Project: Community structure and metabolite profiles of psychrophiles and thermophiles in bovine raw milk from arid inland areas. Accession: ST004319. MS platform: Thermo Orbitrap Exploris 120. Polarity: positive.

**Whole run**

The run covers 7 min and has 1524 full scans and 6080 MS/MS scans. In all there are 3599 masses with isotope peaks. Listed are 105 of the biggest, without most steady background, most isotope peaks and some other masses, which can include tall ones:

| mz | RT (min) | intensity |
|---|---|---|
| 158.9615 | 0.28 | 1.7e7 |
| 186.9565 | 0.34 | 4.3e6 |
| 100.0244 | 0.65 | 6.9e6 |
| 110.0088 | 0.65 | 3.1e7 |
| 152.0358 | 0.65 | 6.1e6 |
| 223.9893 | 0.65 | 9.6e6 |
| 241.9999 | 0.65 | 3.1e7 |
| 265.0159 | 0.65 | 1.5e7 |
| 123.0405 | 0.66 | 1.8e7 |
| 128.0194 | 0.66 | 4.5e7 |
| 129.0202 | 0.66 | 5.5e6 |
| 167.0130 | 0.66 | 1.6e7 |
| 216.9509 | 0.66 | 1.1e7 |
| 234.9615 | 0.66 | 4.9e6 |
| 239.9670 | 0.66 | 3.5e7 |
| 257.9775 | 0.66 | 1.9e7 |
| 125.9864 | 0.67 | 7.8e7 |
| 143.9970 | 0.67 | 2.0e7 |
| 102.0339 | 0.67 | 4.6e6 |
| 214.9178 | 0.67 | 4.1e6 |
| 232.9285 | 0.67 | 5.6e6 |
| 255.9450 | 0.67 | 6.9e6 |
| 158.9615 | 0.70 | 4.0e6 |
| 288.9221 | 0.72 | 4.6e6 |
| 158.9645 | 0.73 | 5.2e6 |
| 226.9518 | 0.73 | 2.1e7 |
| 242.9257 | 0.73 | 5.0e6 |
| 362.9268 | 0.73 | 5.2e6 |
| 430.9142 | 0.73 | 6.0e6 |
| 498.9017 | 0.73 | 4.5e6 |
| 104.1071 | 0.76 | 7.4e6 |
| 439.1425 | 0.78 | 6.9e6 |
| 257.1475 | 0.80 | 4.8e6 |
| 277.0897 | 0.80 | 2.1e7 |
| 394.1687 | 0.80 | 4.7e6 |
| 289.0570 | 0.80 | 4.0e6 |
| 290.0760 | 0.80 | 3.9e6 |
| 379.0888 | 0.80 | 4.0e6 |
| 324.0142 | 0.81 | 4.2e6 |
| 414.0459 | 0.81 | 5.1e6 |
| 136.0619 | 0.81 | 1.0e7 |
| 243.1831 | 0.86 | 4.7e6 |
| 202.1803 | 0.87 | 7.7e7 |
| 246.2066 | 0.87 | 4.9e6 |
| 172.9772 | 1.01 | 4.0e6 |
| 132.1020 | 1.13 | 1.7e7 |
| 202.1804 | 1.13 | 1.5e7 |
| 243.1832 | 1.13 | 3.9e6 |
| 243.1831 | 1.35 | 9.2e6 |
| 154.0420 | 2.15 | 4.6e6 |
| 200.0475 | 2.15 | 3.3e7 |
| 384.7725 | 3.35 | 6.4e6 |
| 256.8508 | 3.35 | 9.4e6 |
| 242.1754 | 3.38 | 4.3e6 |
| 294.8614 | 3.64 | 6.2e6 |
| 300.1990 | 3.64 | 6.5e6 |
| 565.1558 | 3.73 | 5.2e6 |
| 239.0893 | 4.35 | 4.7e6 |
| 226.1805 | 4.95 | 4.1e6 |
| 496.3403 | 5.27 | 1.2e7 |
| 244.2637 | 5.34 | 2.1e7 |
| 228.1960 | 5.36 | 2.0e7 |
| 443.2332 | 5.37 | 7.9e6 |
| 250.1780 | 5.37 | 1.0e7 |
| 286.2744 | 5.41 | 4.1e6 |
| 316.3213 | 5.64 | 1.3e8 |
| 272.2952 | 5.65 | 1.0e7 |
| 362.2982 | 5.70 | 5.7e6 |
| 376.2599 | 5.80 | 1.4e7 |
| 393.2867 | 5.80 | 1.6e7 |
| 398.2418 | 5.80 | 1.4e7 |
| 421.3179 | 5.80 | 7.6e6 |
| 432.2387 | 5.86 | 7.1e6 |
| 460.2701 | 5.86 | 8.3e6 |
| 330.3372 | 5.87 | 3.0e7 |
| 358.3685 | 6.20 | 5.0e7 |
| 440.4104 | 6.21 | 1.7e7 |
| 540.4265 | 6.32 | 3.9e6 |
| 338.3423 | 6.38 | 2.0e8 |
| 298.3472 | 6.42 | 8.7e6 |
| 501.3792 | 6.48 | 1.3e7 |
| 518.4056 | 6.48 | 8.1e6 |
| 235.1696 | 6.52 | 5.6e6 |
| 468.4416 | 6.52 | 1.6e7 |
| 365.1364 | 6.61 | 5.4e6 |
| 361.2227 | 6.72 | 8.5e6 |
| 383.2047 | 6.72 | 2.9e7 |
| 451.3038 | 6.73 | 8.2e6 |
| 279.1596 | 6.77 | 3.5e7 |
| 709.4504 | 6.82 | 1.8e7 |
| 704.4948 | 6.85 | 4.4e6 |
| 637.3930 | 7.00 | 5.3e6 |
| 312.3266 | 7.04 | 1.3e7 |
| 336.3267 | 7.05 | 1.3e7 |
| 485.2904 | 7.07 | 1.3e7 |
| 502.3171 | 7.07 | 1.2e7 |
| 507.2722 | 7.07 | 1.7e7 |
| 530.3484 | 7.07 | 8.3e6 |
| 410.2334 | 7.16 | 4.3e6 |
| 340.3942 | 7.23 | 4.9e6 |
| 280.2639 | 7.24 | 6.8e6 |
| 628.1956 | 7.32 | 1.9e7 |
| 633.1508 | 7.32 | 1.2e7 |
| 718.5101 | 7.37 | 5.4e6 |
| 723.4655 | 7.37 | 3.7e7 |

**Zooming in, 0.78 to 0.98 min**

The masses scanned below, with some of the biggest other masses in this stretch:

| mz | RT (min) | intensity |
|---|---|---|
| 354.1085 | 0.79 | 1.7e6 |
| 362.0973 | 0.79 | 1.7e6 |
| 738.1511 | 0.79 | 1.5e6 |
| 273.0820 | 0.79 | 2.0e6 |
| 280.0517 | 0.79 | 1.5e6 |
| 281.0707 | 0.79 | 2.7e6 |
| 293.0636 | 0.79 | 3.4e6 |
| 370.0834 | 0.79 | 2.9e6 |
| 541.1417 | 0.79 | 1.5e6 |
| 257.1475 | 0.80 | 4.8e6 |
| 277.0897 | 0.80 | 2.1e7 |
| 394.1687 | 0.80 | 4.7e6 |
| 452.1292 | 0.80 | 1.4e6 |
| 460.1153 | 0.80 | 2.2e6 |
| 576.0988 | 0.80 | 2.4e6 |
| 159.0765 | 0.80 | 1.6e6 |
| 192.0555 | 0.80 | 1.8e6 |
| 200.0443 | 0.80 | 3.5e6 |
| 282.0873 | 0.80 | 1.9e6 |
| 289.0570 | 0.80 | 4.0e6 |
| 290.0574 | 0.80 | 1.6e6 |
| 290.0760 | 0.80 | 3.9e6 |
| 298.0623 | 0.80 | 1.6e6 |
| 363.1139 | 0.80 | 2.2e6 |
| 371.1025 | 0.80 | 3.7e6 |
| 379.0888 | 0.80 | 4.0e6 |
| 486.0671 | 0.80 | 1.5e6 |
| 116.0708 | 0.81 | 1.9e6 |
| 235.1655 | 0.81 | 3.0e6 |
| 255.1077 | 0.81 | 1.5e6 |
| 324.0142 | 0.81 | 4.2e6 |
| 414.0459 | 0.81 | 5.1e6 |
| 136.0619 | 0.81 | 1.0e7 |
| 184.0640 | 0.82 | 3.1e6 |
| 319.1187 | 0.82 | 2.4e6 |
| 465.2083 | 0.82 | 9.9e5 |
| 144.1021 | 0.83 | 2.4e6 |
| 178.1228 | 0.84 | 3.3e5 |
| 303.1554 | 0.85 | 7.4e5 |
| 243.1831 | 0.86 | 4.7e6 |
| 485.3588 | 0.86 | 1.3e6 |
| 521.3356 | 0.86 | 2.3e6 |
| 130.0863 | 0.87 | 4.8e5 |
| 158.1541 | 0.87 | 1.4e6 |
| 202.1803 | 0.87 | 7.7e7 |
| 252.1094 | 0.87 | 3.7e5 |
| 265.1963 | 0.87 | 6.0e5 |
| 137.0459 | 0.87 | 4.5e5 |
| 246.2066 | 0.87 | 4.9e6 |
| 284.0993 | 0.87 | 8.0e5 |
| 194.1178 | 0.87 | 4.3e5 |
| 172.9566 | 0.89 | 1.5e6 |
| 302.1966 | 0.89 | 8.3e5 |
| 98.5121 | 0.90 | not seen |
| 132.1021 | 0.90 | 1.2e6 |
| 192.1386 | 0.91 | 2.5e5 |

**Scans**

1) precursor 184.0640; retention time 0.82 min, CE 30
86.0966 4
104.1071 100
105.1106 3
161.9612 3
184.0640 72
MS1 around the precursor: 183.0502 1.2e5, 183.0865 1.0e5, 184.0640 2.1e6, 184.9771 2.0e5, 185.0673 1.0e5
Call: The ion is C5H14NO4S+. Confidence 1.00. Likely class: Organic sulfuric acids and derivatives.
Assigned peaks: 104.1071 = C5H14NO+ (loss of SO3); 184.0640 = C5H14NO4S+ precursor

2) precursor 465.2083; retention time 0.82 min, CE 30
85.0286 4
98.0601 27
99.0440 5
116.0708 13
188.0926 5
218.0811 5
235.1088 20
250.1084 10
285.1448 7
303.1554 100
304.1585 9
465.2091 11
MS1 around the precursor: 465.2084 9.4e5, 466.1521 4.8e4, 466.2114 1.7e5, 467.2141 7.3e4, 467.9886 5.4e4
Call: Tentatively COC1=C(NC(CCC(N)=O)COC2OC(CO)C(O)C(O)C2O)CC(O)(CO)CC1=O or a related isomer (C19H32N2O11, [M+H]+). Confidence 0.51.
Assigned peaks: 98.0601 = C5H8NO+; 99.0440 = C5H7O2+; 116.0708 = C5H10NO2+; 188.0926 = C8H14NO4+; 218.0811 = C12H12NO3+; 235.1088 = C12H15N2O3+; 250.1084 = C13H16NO4+; 285.1448 = C13H21N2O5+ (loss of C6H12O6); 303.1554 = C13H23N2O6+ (loss of C6H10O5); 465.2091 = C19H33N2O11+ precursor
Candidates for C19H32N2O11 [M+H]+, with the chance of each: 26% COC1=C(NC(CCC(N)=O)COC2OC(CO)C(O)C(O)C2O)CC(O)(CO)CC1=O; 13% COC1=C(NC(CCC(N)=O)COC2C(CO)OC(O)C(O)C2O)CC(O)(CO)CC1=O; 61% other

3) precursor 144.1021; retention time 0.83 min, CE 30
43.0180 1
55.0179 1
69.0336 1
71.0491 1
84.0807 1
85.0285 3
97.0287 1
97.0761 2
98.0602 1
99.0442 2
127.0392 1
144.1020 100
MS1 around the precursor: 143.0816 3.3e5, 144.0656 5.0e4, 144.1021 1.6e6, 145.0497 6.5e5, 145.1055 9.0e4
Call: The ion is C7H14NO2+. Confidence 0.95.
Assigned peaks: 43.0180 = C2H3O+ (loss of C5H11NO); 55.0179 = C3H3O+ (loss of C4H11NO); 69.0336 = C4H5O+ (loss of C3H9NO); 71.0491 = C4H7O+ (loss of C3H7NO); 84.0807 = C5H10N+ (loss of C2H4O2); 85.0285 = C4H5O2+ (loss of C3H9N); 98.0602 = C5H8NO+ (loss of C2H6O); 99.0442 = C5H7O2+ (loss of C2H7N); 144.1020 = C7H14NO2+ precursor

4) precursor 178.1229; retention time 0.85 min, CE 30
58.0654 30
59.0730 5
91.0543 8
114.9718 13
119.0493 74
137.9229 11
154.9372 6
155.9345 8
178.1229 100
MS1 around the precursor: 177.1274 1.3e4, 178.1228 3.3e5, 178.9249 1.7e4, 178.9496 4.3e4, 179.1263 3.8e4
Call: The ion is C11H16NO+. Confidence 1.00.
Assigned peaks: 58.0654 = C3H8N+ (loss of C8H8O); 91.0543 = C7H7+ (loss of C4H9NO); 119.0493 = C8H7O+ (loss of C3H9N); 178.1229 = C11H16NO+ precursor
Candidates for C11H16NO [M]+, with the chance of each: 34% (3-formylphenyl)methyl-trimethylazanium, C[N+](C)(C)Cc1cccc(C=O)c1; 27% (2-formylphenyl)methyl-trimethylazanium, C[N+](C)(C)Cc1ccccc1C=O; 16% trimethyl(phenacyl)azanium, C[N+](C)(C)CC(=O)c1ccccc1; 4% (4-formylphenyl)methyl-trimethylazanium, C[N+](C)(C)Cc1ccc(C=O)cc1; 19% other

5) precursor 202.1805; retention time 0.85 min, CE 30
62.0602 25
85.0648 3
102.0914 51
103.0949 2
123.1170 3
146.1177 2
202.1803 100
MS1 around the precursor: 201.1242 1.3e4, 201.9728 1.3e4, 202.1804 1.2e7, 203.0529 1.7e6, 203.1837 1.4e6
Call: The ion is C11H24NO2+. Confidence 1.00. Likely class: Piperidines.
Assigned peaks: 62.0602 = C2H8NO+ (loss of C9H16O); 85.0648 = C5H9O+ (loss of C6H15NO); 102.0914 = C5H12NO+ (loss of C6H12O); 123.1170 = C9H15+; 146.1177 = C7H16NO2+ (loss of C4H8); 202.1803 = C11H24NO2+ precursor

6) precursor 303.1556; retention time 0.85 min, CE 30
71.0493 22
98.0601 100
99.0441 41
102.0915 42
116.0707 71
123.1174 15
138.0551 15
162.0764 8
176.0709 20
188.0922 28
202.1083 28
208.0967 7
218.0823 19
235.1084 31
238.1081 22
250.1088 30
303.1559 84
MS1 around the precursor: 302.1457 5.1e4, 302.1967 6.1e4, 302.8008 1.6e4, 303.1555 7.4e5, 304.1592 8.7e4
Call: The ion is C13H23N2O6+. Confidence 0.99. Likely class: Carboxylic acids and derivatives.
Assigned peaks: 71.0493 = C4H7O+; 98.0601 = C5H8NO+; 99.0441 = C5H7O2+; 102.0915 = C5H12NO+; 116.0707 = C5H10NO2+ (loss of C8H13NO4); 123.1174 = C9H15+ (loss of C4H8N2O6); 138.0551 = C7H8NO2+ (loss of C6H15NO4); 162.0764 = C6H12NO4+ (loss of C7H11NO2); 176.0709 = C10H10NO2+; 188.0922 = C8H14NO4+ (loss of C5H9NO2); 202.1083 = C9H16NO4+ (loss of C4H7NO2); 208.0967 = C11H14NO3+; 218.0823 = C12H12NO3+; 235.1084 = C12H15N2O3+; 238.1081 = C12H16NO4+; 303.1559 = C13H23N2O6+ precursor

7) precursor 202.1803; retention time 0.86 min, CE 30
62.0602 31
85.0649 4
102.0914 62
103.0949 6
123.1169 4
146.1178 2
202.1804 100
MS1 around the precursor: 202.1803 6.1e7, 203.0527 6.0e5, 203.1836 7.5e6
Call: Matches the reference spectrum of 4-Hydroxy-1-(2-hydroxyethyl)-2,2,6,6-tetramethylpiperidine. Formula C11H23NO2, ion [M+H]+, structure CC1(C)CC(O)CC(C)(C)N1CCO. Isomers are not excluded.
Assigned peaks: 62.0602 = C2H8NO+ (loss of C9H16O); 85.0649 = C5H9O+ (loss of C6H15NO); 102.0914 = C5H12NO+ (loss of C6H12O); 123.1169 = C9H15+; 146.1178 = C7H16NO2+ (loss of C4H8); 202.1804 = C11H24NO2+ precursor

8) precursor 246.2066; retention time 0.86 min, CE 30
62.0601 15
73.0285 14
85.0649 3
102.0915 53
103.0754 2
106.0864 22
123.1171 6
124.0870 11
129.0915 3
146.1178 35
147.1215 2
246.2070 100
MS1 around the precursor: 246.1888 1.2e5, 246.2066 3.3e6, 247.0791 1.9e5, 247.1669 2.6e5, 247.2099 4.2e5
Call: The ion is C13H28NO3+. Confidence 1.00.
Assigned peaks: 62.0601 = C2H8NO+ (loss of C11H20O2); 73.0285 = C3H5O2+ (loss of C10H23NO); 85.0649 = C5H9O+ (loss of C8H19NO2); 102.0915 = C5H12NO+ (loss of C8H16O2); 103.0754 = C5H11O2+ (loss of C8H17NO); 106.0864 = C4H12NO2+ (loss of C9H16O); 123.1171 = C9H15+; 129.0915 = C7H13O2+ (loss of C6H15NO); 146.1178 = C7H16NO2+ (loss of C6H12O); 246.2070 = C13H28NO3+ precursor

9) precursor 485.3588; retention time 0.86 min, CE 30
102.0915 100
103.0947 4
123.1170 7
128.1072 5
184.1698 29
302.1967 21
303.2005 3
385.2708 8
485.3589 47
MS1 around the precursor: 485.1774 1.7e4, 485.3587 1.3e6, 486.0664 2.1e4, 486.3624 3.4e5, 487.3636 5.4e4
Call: The ion is C26H49N2O6+. Confidence 0.99. Likely class: Piperidines.
Assigned peaks: 102.0915 = C5H12NO+; 123.1170 = C9H15+; 128.1072 = C7H14NO+; 184.1698 = C11H22NO+; 302.1967 = C15H28NO5+ (loss of C11H21NO); 385.2708 = C20H37N2O5+ (loss of C6H12O); 485.3589 = C26H49N2O6+ precursor

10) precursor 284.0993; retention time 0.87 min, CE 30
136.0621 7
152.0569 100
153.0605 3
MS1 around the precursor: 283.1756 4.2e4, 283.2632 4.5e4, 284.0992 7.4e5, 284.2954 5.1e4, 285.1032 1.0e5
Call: Likely formula C10H13N5O5 ([M+H]+, ion C10H14N5O5+). Confidence 0.96.
Assigned peaks: 136.0621 = C5H6N5+ (loss of C5H8O5); 152.0569 = C5H6N5O+ (loss of C5H8O4)
Candidates for C10H13N5O5 [M+H]+, with the chance of each: 13% Guanosine, Nc1nc2c(ncn2C2OC(CO)C(O)C2O)c(=O)[nH]1; 5% Nc1c2ncn(C3OC(CO)C(O)C3O)c2nc[n+]1[O-]; 82% other

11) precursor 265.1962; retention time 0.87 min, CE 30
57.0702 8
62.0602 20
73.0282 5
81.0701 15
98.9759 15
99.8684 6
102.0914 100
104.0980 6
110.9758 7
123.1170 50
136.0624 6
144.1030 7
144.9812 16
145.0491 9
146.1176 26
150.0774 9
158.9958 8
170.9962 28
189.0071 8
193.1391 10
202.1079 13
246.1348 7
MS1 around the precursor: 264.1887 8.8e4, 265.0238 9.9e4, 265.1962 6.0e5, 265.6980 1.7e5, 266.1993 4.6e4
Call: Likely multiply charged ion. This ion alone may not settle the call. Confidence 0.90.

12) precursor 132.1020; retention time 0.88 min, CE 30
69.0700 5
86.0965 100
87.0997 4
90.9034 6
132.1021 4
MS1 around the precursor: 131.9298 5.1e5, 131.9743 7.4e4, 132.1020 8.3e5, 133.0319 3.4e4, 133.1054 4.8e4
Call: Likely formula C6H13NO2 ([M+H]+, ion C6H14NO2+). Confidence 0.98. Likely class: Carboxylic acids and derivatives.
Assigned peaks: 69.0700 = C5H9+ (loss of CH5NO2); 86.0965 = C5H12N+ (loss of CH2O2); 132.1021 = C6H14NO2+ precursor
Candidates for C6H13NO2 [M+H]+, with the chance of each: 5% 2-(propylamino)propanoic acid, CCCNC(C)C(=O)O; 5% Leucine, CC(C)CC(N)C(=O)O; 90% other

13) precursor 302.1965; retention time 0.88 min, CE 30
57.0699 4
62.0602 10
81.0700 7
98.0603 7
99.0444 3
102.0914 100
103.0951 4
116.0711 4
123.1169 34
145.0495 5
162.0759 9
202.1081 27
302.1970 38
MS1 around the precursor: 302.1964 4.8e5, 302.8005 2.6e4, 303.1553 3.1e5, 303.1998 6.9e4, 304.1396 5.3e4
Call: The ion is C15H28NO5+. Confidence 1.00.
Assigned peaks: 62.0602 = C2H8NO+; 81.0700 = C6H9+; 98.0603 = C5H8NO+; 102.0914 = C5H12NO+; 123.1169 = C9H15+ (loss of C6H13NO5); 145.0495 = C6H9O4+ (loss of C9H19NO); 162.0759 = C6H12NO4+ (loss of C9H16O); 202.1081 = C9H16NO4+ (loss of C6H12O); 302.1970 = C15H28NO5+ precursor

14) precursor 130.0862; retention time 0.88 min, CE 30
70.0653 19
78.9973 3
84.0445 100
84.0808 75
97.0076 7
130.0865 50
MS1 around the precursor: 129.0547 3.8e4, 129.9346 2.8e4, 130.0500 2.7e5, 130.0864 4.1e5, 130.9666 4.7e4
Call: Tentatively Pipecolic acid, O=C(O)C1CCCCN1 (C6H11NO2, [M+H]+). Confidence 0.69. Likely class: Carboxylic acids and derivatives.
Assigned peaks: 70.0653 = C4H8N+ (loss of C2H4O2); 84.0445 = C4H6NO+ (loss of C2H6O); 84.0808 = C5H10N+ (loss of CH2O2); 130.0865 = C6H12NO2+ precursor
Candidates for C6H11NO2 [M+H]+, with the chance of each: 69% Pipecolic acid, O=C(O)C1CCCCN1; 31% other

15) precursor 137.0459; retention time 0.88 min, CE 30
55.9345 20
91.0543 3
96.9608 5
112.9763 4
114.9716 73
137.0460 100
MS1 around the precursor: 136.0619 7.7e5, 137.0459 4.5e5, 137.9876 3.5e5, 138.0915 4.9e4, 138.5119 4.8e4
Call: Tentative composition C5H5N4O+.

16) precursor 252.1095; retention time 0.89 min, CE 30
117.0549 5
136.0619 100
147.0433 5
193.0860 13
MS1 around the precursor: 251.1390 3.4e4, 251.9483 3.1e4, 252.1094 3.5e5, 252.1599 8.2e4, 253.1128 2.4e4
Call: Tentative composition C10H14N5O3+. Confidence 0.80.
Assigned peaks: 117.0549 = C5H9O3+ (loss of C5H5N5); 136.0619 = C5H6N5+ (loss of C5H8O3)
Candidates for C10H13N5O3 [M+H]+, with the chance of each: 11% cordycepin, Nc1ncnc2c1ncn2C1OC(CO)CC1O; 4% 5'-deoxyadenosine, CC1OC(n2cnc3c(N)ncnc32)C(O)C1O; 4% Deoxyadenosine, Nc1ncnc2c1ncn2C1CC(O)C(CO)O1; 81% other

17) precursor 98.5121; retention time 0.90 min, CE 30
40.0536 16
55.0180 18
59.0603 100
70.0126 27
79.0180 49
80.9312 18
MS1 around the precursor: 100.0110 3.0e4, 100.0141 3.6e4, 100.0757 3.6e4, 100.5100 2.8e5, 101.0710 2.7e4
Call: Formula: undetermined. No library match.

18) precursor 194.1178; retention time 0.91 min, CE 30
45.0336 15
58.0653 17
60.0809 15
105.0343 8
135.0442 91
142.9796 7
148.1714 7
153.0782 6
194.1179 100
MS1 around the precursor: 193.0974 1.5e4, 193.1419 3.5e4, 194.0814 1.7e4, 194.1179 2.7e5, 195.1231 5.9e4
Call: The ion is C11H16NO2+. Confidence 0.99.
Assigned peaks: 45.0336 = C2H5O+ (loss of C9H11NO); 58.0653 = C3H8N+ (loss of C8H8O2); 60.0809 = C3H10N+ (loss of C8H6O2); 105.0343 = C7H5O+ (loss of C4H11NO); 135.0442 = C8H7O2+ (loss of C3H9N); 194.1179 = C11H16NO2+ precursor
Candidates for C11H16NO2 [M]+, with the chance of each: 13% C[N+](C)(C)Cc1ccccc1C(=O)O (in silico); 4% (4-carboxyphenyl)methyl-trimethylazanium, C[N+](C)(C)Cc1ccc(C(=O)O)cc1; 4% C[N+](C)(C)CC(=O)c1ccc(O)cc1 (in silico); 79% other

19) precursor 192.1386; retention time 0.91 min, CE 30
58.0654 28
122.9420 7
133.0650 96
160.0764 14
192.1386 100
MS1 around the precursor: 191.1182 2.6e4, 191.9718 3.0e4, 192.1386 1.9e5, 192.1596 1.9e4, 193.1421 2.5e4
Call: The ion is C12H18NO+. Confidence 0.98.
Assigned peaks: 58.0654 = C3H8N+ (loss of C9H10O); 133.0650 = C9H9O+ (loss of C3H9N); 192.1386 = C12H18NO+ precursor

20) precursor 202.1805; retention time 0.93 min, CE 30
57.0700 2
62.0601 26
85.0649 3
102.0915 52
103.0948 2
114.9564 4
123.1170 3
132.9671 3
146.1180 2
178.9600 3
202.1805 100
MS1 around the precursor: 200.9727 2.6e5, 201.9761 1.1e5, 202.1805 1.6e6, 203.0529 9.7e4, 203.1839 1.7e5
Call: The ion is C11H24NO2+. Confidence 1.00. Likely class: Piperidines.
Assigned peaks: 62.0601 = C2H8NO+ (loss of C9H16O); 85.0649 = C5H9O+ (loss of C6H15NO); 102.0915 = C5H12NO+ (loss of C6H12O); 123.1170 = C9H15+; 146.1180 = C7H16NO2+ (loss of C4H8); 202.1805 = C11H24NO2+ precursor

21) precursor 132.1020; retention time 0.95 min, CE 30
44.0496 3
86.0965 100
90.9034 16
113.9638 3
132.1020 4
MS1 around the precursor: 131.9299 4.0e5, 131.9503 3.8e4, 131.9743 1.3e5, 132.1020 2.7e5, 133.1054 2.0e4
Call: Likely formula C6H13NO2 ([M+H]+, ion C6H14NO2+). Confidence 0.97. Likely class: Carboxylic acids and derivatives.
Assigned peaks: 86.0965 = C5H12N+ (loss of CH2O2); 132.1020 = C6H14NO2+ precursor
Candidates for C6H13NO2 [M+H]+, with the chance of each: 5% 2-(propylamino)propanoic acid, CCCNC(C)C(=O)O; 5% Leucine, CC(C)CC(N)C(=O)O; 90% other

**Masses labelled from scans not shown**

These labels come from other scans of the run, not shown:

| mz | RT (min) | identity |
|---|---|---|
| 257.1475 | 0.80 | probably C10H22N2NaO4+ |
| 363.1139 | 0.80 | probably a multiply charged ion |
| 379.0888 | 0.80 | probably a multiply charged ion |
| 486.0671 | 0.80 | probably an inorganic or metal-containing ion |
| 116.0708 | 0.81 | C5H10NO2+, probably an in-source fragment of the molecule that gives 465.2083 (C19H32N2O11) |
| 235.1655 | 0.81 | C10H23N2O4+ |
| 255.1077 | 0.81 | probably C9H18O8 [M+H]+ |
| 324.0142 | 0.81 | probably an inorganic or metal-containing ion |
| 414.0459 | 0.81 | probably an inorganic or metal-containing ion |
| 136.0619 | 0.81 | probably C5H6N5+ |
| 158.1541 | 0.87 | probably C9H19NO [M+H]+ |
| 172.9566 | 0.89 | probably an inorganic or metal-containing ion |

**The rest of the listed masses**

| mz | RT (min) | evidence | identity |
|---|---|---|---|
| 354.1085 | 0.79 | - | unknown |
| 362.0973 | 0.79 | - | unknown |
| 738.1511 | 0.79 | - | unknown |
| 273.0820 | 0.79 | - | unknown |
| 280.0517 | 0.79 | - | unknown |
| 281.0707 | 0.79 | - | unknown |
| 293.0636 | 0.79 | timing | probably [M+K]+ of the molecule that gives 255.1077 (C9H18O8) |
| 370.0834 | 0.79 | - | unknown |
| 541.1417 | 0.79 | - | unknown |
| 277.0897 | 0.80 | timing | probably [M+Na]+ of the molecule that gives 255.1077 (C9H18O8) |
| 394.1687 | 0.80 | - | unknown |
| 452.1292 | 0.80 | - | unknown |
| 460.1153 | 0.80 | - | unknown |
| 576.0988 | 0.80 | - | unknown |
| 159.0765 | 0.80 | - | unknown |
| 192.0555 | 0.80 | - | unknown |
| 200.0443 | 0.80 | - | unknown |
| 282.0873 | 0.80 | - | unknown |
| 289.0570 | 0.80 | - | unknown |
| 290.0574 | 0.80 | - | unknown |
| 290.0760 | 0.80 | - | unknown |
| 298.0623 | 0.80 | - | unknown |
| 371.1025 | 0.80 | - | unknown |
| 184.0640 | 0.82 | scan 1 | C5H14NO4S+ |
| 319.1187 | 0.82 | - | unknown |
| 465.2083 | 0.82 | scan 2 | tentatively COC1=C(NC(CCC(N)=O)COC2OC(CO)C(O)C(O)C2O)CC(O)(CO)CC1=O or an isomer, C19H32N2O11 [M+H]+ |
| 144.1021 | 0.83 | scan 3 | C7H14NO2+ |
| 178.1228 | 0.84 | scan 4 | C11H16NO+ |
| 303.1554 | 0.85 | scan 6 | C13H23N2O6+ |
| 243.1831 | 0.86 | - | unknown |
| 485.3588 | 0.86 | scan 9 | C26H49N2O6+ |
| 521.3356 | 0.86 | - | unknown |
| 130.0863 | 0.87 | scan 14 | tentatively Pipecolic acid, C6H11NO2 [M+H]+ |
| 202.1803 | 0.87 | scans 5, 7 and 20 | putatively 4-Hydroxy-1-(2-hydroxyethyl)-2,2,6,6-tetramethylpiperidine, C11H23NO2 [M+H]+, usually a lab contaminant |
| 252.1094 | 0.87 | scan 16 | tentatively C10H14N5O3+ |
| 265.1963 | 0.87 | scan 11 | probably a multiply charged ion |
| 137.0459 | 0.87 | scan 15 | tentatively C5H5N4O+ |
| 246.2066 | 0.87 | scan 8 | C13H28NO3+ |
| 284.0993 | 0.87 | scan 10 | probably C10H13N5O5 [M+H]+ |
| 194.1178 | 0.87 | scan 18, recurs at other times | C11H16NO2+ (perhaps background, or a peak's tail) |
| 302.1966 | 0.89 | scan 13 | C15H28NO5+ |
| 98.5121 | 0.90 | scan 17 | unknown |
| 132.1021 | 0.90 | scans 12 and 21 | probably C6H13NO2 [M+H]+ |
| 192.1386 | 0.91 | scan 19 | C12H18NO+ |

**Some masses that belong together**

- At 0.81 min, 3 masses probably come from one molecule, C9H18O8: 255.1077 [M+H]+, 277.0897 [M+Na]+ and 293.0636 [M+K]+.
- At 0.82 min, 2 masses probably come from one molecule, tentatively COC1=C(NC(CCC(N)=O)COC2OC(CO)C(O)C(O)C2O)CC(O)(CO)CC1=O or an isomer (C19H32N2O11): 465.2083 [M+H]+ and 116.0708 fragment.